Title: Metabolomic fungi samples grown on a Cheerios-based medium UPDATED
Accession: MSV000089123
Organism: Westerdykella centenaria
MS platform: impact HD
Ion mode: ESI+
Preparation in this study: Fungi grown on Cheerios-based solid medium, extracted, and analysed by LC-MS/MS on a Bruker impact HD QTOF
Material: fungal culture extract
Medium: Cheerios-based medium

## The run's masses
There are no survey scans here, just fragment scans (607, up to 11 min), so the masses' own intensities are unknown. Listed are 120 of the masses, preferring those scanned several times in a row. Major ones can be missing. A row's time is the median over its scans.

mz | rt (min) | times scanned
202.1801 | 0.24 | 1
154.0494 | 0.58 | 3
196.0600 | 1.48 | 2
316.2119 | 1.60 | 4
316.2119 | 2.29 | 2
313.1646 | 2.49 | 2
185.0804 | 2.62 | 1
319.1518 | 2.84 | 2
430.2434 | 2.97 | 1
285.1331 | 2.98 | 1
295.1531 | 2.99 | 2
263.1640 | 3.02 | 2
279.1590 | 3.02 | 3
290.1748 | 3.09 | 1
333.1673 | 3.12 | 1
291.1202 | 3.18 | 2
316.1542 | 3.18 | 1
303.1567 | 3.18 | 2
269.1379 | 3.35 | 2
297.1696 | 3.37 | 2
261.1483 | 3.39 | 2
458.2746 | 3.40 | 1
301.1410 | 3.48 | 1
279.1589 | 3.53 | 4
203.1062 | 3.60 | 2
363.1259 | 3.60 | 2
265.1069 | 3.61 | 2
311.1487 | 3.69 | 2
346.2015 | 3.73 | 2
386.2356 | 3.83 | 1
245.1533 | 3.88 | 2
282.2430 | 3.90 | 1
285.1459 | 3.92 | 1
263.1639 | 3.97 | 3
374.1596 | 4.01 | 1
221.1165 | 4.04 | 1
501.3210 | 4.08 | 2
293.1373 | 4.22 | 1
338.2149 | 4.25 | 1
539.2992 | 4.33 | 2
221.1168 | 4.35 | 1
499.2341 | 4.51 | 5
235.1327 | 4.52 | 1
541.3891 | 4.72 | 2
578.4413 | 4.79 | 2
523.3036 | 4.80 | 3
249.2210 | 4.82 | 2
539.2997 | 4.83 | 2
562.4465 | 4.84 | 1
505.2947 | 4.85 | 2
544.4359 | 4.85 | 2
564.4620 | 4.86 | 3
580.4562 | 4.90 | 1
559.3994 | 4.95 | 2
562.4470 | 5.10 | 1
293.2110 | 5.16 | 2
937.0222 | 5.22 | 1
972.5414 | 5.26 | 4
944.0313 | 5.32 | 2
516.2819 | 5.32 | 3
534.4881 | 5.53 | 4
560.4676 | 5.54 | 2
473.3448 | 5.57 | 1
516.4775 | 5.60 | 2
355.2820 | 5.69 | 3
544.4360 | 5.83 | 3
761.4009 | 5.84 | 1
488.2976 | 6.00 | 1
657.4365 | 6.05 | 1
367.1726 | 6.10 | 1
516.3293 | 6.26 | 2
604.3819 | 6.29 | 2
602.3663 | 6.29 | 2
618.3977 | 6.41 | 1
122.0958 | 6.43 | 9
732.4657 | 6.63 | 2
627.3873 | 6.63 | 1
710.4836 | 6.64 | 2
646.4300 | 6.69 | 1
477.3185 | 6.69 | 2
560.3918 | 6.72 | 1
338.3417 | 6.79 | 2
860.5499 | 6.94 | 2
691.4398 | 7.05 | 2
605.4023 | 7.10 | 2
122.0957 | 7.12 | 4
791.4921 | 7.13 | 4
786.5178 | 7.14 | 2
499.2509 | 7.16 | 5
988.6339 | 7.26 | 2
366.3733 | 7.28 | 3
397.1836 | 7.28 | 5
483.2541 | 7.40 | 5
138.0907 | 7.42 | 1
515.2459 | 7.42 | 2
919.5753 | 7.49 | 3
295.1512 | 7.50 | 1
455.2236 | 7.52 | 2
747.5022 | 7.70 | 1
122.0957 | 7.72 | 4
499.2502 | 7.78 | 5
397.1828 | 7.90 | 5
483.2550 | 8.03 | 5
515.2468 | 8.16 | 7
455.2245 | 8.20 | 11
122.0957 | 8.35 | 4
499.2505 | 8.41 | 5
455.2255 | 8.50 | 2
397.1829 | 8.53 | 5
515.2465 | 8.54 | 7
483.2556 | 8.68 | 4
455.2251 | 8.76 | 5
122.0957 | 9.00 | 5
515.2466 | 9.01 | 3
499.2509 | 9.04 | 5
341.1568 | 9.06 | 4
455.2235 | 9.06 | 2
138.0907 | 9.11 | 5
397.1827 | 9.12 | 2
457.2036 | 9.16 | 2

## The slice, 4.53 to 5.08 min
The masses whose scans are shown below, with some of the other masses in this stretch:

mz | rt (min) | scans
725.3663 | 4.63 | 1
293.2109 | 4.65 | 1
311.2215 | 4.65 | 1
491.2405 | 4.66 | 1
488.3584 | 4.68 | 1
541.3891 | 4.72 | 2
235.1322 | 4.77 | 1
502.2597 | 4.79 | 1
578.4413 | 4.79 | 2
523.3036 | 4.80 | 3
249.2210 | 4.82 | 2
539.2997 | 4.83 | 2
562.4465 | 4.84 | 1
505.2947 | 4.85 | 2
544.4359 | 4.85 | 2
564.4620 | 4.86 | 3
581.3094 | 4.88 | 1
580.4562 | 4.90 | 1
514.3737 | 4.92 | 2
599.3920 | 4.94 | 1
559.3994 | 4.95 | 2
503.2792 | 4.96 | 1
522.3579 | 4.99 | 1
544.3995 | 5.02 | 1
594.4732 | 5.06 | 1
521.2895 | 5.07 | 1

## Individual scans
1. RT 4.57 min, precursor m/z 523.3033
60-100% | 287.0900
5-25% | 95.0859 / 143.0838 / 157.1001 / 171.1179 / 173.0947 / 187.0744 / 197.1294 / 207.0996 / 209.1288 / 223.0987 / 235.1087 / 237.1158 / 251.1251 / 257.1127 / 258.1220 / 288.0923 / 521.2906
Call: Ion formula probably C30H44NaO6+. (p = 0.60).
Fragment ions:
95.0859: C7H11+
157.1001: C12H13+
173.0947: C12H13O+
187.0744: C12H11O2+
235.1087: C15H16NaO+
251.1251: C12H20NaO4+
257.1127: C14H18NaO3+

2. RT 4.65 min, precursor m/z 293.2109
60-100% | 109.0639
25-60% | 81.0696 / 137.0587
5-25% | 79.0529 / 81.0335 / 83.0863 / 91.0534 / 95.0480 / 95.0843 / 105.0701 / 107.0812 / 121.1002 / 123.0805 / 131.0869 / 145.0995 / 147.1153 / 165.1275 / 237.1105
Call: The ion is C18H29O3+. (p = 0.99).
Fragment ions:
79.0529: C6H7+
81.0335: C5H5O+
81.0696: C6H9+
83.0863: C6H11+
91.0534: C7H7+
95.0480: C6H7O+
95.0843: C7H11+
105.0701: C8H9+
109.0639: C7H9O+
121.1002: C9H13+
147.1153: C11H15+
165.1275: C11H17O+

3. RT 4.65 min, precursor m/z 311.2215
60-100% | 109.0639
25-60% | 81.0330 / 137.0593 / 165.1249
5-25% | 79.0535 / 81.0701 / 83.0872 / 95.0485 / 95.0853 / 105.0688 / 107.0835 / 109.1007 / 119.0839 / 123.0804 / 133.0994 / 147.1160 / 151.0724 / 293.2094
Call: The ion is C18H31O4+. (p = 0.99).
Fragment ions:
79.0535: C6H7+
81.0330: C5H5O+
81.0701: C6H9+
95.0485: C6H7O+
95.0853: C7H11+
105.0688: C8H9+
109.0639: C7H9O+
109.1007: C8H13+
147.1160: C11H15+
293.2094: C18H29O3+ (H2O lost)

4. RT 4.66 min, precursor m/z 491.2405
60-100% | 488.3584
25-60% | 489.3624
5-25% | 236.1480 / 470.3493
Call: Ion formula probably C28H36NaO6+. This ion alone may not settle the call. Some main peaks are unassigned, so the spectrum may be mixed.

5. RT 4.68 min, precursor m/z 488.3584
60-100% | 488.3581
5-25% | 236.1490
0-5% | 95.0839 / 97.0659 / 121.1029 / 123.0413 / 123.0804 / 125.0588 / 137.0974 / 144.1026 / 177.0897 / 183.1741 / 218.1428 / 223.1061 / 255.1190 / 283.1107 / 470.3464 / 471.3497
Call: Ion formula probably C26H50NO7+. (p = 0.61).
Fragment ions:
125.0588: C7H9O2+
144.1026: C7H14NO2+
177.0897: C11H13O2+
183.1741: C12H23O+
236.1490: C10H22NO5+
470.3464: C26H48NO6+ (H2O lost)
488.3581: C26H50NO7+ precursor

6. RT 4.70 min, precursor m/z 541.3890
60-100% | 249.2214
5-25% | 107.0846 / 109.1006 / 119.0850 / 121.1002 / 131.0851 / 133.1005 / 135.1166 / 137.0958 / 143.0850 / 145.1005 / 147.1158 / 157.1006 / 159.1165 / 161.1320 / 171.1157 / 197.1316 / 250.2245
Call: Ion formula probably C34H53O5+. (p = 0.77).
Chance of each structure for C34H56O7 [M+H-2H2O]+:
Phomenolactone, CCC(C)CC(C)CC(C)C=C(C=C(C)C(O)C(C)C=CC(O)CC=CC(O)CC=CC1CC(O)CC(=O)O1)CO: 0.14
other: 0.86
Fragment ions:
107.0846: C8H11+
109.1006: C8H13+
119.0850: C9H11+
121.1002: C9H13+
131.0851: C10H11+
133.1005: C10H13+
135.1166: C10H15+
137.0958: C9H13O+
143.0850: C11H11+
145.1005: C11H13+
147.1158: C11H15+
157.1006: C12H13+
159.1165: C12H15+
161.1320: C12H17+
171.1157: C13H15+
197.1316: C15H17+
249.2214: C17H29O+

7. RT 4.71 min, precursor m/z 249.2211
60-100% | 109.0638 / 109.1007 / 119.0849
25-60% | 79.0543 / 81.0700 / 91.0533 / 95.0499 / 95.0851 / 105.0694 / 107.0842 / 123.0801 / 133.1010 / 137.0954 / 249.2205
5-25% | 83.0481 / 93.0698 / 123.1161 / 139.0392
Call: Ion formula probably C17H29O+. (p = 0.79).
Fragment ions:
79.0543: C6H7+
81.0700: C6H9+
83.0481: C5H7O+
91.0533: C7H7+
93.0698: C7H9+
95.0499: C6H7O+
95.0851: C7H11+
105.0694: C8H9+
107.0842: C8H11+
109.0638: C7H9O+
109.1007: C8H13+
119.0849: C9H11+
123.1161: C9H15+
133.1010: C10H13+
137.0954: C9H13O+
249.2205: C17H29O+ precursor

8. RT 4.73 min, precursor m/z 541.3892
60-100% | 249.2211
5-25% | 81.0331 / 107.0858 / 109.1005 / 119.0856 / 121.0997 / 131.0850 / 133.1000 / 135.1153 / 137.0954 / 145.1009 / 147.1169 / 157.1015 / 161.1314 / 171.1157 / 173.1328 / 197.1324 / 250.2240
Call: Ion formula probably C34H53O5+. (p = 0.77).
Chance of each structure for C34H56O7 [M+H-2H2O]+:
Phomenolactone, CCC(C)CC(C)CC(C)C=C(C=C(C)C(O)C(C)C=CC(O)CC=CC(O)CC=CC1CC(O)CC(=O)O1)CO: 0.14
other: 0.86
Fragment ions:
81.0331: C5H5O+
107.0858: C8H11+
109.1005: C8H13+
119.0856: C9H11+
121.0997: C9H13+
131.0850: C10H11+
133.1000: C10H13+
135.1153: C10H15+
137.0954: C9H13O+
145.1009: C11H13+
147.1169: C11H15+
157.1015: C12H13+
161.1314: C12H17+
171.1157: C13H15+
173.1328: C13H17+
197.1324: C15H17+
249.2211: C17H29O+

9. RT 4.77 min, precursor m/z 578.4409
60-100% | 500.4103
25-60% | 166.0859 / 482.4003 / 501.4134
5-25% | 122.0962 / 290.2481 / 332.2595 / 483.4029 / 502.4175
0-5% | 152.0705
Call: Ion formula probably C34H60NO6+. (p = 0.51).
Fragment ions:
122.0962: C8H12N+
152.0705: C8H10NO2+
166.0859: C9H12NO2+
290.2481: C19H32NO+
332.2595: C21H34NO2+
482.4003: C32H52NO2+
500.4103: C32H54NO3+ (C2H6O3 lost)

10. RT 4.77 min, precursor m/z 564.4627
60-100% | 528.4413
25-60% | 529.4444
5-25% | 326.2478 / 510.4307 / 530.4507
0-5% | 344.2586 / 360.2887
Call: Ion formula probably C34H62NO5+. (p = 0.68).
Fragment ions:
360.2887: C23H38NO2+
510.4307: C34H56NO2+ (3 H2O lost)
528.4413: C34H58NO3+ (2 H2O lost)

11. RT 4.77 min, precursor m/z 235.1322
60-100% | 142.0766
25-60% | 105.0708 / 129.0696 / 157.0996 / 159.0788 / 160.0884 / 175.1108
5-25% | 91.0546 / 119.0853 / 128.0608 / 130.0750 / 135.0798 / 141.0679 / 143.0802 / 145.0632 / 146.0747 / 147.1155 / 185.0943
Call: Likely formula C14H18O3 ([M+H]+, ion C14H19O3+). (p = 0.78). Class: Pyrans.
Chance of each structure for C14H18O3 [M+H]+:
CC=C(C)C=C(C)c1oc(=O)cc(OC)c1C: 0.23
Phomenin B, CC=C(C)C=C(C)c1cc(OC)c(C)c(=O)o1: 0.10
other: 0.67
Fragment ions:
91.0546: C7H7+
105.0708: C8H9+
119.0853: C9H11+
128.0608: C10H8+•
129.0696: C10H9+
135.0798: C9H11O+
142.0766: C11H10+•
145.0632: C10H9O+ (C4H10O2 lost)
147.1155: C11H15+ (C3H4O3 lost)
157.0996: C12H13+ (C2H6O3 lost)
160.0884: C11H12O+•
175.1108: C12H15O+ (C2H4O2 lost)
185.0943: C13H13O+

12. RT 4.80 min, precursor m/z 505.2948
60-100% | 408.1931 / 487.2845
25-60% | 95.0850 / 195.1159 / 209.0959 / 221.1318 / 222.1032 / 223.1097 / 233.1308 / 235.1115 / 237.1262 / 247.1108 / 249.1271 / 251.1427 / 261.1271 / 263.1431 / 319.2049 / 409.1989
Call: Precursor loses H2O to 487.2845. Tentative formulas, best first: C32H41O5+ 0.81. Assuming C32H41O5+: fragments: 487.2845 C32H39O4+, 319.2049 C23H27O+, 263.1431 C19H19O+, 261.1271 C19H17O+, 251.1427 C18H19O+, 249.1271 C18H17O+, 247.1108 C18H15O+, 237.1262 C17H17O+, 235.1115 C17H15O+, 233.1308 C18H17+, 223.1097 C16H15O+, 221.1318 C17H17+, 209.0959 C15H13O+, 195.1159 C15H15+, 95.0850 C7H11+.

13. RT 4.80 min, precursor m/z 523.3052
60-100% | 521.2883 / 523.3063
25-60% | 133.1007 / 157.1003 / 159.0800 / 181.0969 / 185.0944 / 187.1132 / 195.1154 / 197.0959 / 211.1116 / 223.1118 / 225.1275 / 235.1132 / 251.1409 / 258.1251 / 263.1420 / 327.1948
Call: Ion formula probably C32H43O6+. (p = 0.63).
Fragment ions:
133.1007: C10H13+
157.1003: C12H13+
159.0800: C11H11O+
185.0944: C13H13O+
195.1154: C15H15+
197.0959: C14H13O+
211.1116: C15H15O+
223.1118: C16H15O+
225.1275: C16H17O+
251.1409: C18H19O+
258.1251: C16H18O3+•
263.1420: C19H19O+
327.1948: C21H27O3+
523.3063: C32H43O6+ precursor

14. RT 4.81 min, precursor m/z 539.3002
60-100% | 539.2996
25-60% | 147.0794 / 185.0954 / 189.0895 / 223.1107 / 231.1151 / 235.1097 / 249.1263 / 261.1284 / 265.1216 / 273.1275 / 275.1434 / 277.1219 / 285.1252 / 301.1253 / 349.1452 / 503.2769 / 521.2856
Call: Ion formula probably C32H43O7+. (p = 0.83).
Fragment ions:
147.0794: C10H11O+
185.0954: C13H13O+
189.0895: C12H13O2+
223.1107: C16H15O+
231.1151: C18H15+
235.1097: C17H15O+
249.1263: C18H17O+
261.1284: C19H17O+
265.1216: C18H17O2+
273.1275: C20H17O+
275.1434: C20H19O+
277.1219: C19H17O2+
285.1252: C21H17O+
301.1253: C14H21O7+
349.1452: C22H21O4+
503.2769: C32H39O5+ (2 H2O lost)
521.2856: C32H41O6+ (H2O lost)
539.2996: C32H43O7+ precursor

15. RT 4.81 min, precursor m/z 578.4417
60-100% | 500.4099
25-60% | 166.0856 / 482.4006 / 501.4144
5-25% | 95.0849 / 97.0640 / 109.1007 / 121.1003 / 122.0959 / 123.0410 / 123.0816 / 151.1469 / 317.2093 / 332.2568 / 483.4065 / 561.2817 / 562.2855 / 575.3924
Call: Ion formula probably C34H60NO6+. (p = 0.51).
Fragment ions:
95.0849: C7H11+
97.0640: C6H9O+
109.1007: C8H13+
121.1003: C9H13+
122.0959: C8H12N+
151.1469: C11H19+
166.0856: C9H12NO2+
317.2093: C20H29O3+
332.2568: C21H34NO2+
482.4006: C32H52NO2+
500.4099: C32H54NO3+ (C2H6O3 lost)

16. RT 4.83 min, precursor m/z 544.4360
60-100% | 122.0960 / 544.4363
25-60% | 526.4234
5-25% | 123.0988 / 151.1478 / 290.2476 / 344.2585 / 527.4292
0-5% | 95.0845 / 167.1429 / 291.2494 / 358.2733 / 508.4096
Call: The ion is C34H58NO4+. (p = 0.91).
Fragment ions:
95.0845: C7H11+
122.0960: C8H12N+
151.1478: C11H19+
167.1429: C11H19O+
290.2476: C19H32NO+
344.2585: C22H34NO2+
358.2733: C23H36NO2+
526.4234: C34H56NO3+ (H2O lost)
544.4363: C34H58NO4+ precursor

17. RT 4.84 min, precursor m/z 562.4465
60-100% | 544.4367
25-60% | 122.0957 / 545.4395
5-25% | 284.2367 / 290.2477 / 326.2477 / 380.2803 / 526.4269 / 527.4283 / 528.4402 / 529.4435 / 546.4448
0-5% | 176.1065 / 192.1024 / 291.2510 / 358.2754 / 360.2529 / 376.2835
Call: Likely formula C34H59NO5 ([M+H]+, ion C34H60NO5+). (p = 0.82).
Fragment ions:
122.0957: C8H12N+
176.1065: C11H14NO+
192.1024: C11H14NO2+
284.2367: C20H30N+
290.2477: C19H32NO+
358.2754: C23H36NO2+
360.2529: C22H34NO3+
376.2835: C23H38NO3+
380.2803: C22H38NO4+
526.4269: C34H56NO3+ (2 H2O lost)
544.4367: C34H58NO4+ (H2O lost)

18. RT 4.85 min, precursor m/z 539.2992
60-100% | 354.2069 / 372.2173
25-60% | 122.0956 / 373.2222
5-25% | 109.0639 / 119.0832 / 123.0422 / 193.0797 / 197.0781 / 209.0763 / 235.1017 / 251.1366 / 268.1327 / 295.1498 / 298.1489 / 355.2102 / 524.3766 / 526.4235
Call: Ion formula probably C32H43O7+. A better scan would help confirm this.

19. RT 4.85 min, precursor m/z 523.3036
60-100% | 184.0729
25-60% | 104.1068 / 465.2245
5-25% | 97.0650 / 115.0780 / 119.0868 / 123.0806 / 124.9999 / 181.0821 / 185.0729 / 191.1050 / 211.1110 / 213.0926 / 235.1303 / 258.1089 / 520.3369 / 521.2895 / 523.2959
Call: By mass alone: 104.1068 C5H14NO+. Often a marker: 104.1068 (choline); isomers are possible.

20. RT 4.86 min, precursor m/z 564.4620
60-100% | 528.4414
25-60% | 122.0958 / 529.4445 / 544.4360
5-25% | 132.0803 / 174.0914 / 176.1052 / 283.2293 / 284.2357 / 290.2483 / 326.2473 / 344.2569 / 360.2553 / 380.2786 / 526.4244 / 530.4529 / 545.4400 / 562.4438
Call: Ion formula probably C34H62NO5+. (p = 0.68).
Fragment ions:
122.0958: C8H12N+
132.0803: C9H10N+
174.0914: C11H12NO+
176.1052: C11H14NO+
284.2357: C20H30N+
290.2483: C19H32NO+
380.2786: C22H38NO4+
528.4414: C34H58NO3+ (2 H2O lost)

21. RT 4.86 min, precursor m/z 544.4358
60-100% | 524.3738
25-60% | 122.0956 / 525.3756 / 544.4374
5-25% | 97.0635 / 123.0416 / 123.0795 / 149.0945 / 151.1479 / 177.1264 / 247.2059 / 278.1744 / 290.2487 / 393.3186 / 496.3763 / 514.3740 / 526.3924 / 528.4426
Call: Appears at about the same time as scan 17, and together they fit one molecule, C34H59NO5, as [M+H]+ there and [M+H-H2O]+ here. The ion is then C34H58NO4+.

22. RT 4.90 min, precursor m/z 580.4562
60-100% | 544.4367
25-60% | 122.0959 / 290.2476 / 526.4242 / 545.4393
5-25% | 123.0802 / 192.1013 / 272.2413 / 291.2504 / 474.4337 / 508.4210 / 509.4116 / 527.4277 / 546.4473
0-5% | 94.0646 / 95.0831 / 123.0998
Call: Likely formula C34H61NO6 ([M+H]+, ion C34H62NO6+). (p = 0.75).
Fragment ions:
94.0646: C6H8N+
122.0959: C8H12N+
192.1013: C11H14NO2+
290.2476: C19H32NO+
526.4242: C34H56NO3+ (3 H2O lost)
544.4367: C34H58NO4+ (2 H2O lost)

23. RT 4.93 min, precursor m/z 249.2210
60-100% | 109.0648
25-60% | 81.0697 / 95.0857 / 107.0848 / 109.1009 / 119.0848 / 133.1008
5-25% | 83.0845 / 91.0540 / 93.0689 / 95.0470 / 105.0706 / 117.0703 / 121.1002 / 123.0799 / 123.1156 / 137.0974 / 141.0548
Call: Ion formula probably C17H29O+. (p = 0.79).
Fragment ions:
81.0697: C6H9+
83.0845: C6H11+
91.0540: C7H7+
93.0689: C7H9+
95.0857: C7H11+
105.0706: C8H9+
107.0848: C8H11+
109.0648: C7H9O+
109.1009: C8H13+
117.0703: C9H9+
119.0848: C9H11+
121.1002: C9H13+
123.1156: C9H15+
133.1008: C10H13+

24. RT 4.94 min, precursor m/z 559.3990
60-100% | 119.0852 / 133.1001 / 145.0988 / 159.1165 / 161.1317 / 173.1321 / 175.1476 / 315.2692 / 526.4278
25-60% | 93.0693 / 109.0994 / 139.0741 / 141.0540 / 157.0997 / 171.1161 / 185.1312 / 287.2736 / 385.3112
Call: Ion formula probably C34H55O6+. (p = 0.79).
Fragment ions:
93.0693: C7H9+
119.0852: C9H11+
133.1001: C10H13+
139.0741: C8H11O2+
141.0540: C7H9O3+
157.0997: C12H13+
159.1165: C12H15+
161.1317: C12H17+
171.1161: C13H15+
173.1321: C13H17+
175.1476: C13H19+
185.1312: C14H17+
287.2736: C21H35+
315.2692: C22H35O+
385.3112: C26H41O2+

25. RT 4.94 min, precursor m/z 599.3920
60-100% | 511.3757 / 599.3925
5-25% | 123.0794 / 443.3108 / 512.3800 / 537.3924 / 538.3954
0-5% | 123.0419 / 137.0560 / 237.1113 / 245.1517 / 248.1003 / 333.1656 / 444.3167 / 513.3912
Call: Ion formula probably C34H56NaO7+. (p = 0.51).
Fragment ions:
237.1113: C13H17O4+
333.1656: C17H26NaO5+
443.3108: C26H44NaO4+
513.3912: C31H54NaO4+ (C3H2O3 lost)
537.3924: C33H54NaO4+ (CH2O3 lost)
599.3925: C34H56NaO7+ precursor

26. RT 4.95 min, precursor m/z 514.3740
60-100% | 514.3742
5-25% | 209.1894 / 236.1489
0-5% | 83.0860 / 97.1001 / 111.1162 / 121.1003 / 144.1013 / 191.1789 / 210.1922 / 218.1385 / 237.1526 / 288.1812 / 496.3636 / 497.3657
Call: Likely formula C28H51NO7 ([M+H]+, ion C28H52NO7+). (p = 0.72).
Fragment ions:
83.0860: C6H11+
97.1001: C7H13+
111.1162: C8H15+
121.1003: C9H13+
144.1013: C7H14NO2+
191.1789: C14H23+
209.1894: C14H25O+
218.1385: C10H20NO4+
236.1489: C10H22NO5+
288.1812: C14H26NO5+
496.3636: C28H50NO6+ (H2O lost)
514.3742: C28H52NO7+ precursor

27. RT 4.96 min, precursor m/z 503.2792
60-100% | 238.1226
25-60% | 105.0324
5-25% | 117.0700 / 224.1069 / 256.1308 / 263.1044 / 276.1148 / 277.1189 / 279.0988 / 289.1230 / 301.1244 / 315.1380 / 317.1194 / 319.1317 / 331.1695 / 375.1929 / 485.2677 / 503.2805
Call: By mass alone: 117.0700 C9H9+.

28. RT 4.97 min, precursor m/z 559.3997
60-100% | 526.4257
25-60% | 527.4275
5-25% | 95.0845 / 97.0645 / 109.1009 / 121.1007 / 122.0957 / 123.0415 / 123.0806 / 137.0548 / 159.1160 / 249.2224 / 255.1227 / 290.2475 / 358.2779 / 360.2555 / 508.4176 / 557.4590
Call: Ion formula probably C34H55O6+. A better scan would help confirm this. Some main peaks are unassigned, so the spectrum may be mixed.

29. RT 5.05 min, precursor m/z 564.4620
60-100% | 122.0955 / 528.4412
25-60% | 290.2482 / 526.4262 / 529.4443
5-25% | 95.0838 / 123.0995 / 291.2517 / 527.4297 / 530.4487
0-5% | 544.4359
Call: Ion formula probably C34H62NO5+. (p = 0.81).
Chance of each structure for C34H61NO5 [M+H]+:
CCCCCCCC(O)CCCCCCC(C(=O)O)C(O)CCC1(O)CCCC1Cc1cc(CCC(C)C)c[nH]1: 0.08
CCCCCCCC(O)CCCCCCC(C(=O)O)C(O)CCC1(O)CCCC1CC1=NC=C(CCC(C)C)C1: 0.04
other: 0.88
Fragment ions:
122.0955: C8H12N+
290.2482: C19H32NO+
528.4412: C34H58NO3+ (2 H2O lost)

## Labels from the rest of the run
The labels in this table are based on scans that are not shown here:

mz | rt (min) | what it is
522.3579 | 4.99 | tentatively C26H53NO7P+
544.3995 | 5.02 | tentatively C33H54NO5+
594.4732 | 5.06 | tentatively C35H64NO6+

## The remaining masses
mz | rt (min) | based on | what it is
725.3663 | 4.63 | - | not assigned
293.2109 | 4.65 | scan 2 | C18H29O3+
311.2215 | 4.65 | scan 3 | C18H31O4+
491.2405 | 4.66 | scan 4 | tentatively C28H36NaO6+ (the spectrum may be mixed)
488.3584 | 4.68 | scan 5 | tentatively C26H50NO7+
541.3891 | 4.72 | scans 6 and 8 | tentatively C34H53O5+
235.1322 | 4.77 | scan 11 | probably C14H18O3 [M+H]+
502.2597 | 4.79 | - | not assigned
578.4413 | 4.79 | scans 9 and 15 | tentatively C34H60NO6+
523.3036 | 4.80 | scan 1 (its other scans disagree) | tentatively C30H44NaO6+
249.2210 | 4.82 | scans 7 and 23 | tentatively C17H29O+
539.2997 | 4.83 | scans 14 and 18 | tentatively C32H43O7+
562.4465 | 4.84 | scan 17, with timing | probably [M+H-H2O]+ of the molecule that gives 580.4562 (C34H61NO6)
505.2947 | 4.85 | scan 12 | not assigned
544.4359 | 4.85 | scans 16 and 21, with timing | probably [M+H-2H2O]+ of the molecule that gives 580.4562 (C34H61NO6)
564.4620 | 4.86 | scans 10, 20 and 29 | tentatively C34H62NO5+
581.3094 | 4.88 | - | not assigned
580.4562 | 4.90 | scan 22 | probably C34H61NO6 [M+H]+
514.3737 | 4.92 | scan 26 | probably C28H51NO7 [M+H]+
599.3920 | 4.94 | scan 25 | tentatively C34H56NaO7+
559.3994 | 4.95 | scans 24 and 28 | tentatively C34H55O6+
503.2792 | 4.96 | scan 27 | not assigned
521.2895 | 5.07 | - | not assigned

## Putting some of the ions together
- At 4.90 min, 3 masses probably come from one molecule, C34H61NO6: 580.4562 [M+H]+, 562.4465 [M+H-H2O]+ and 544.4359 [M+H-2H2O]+.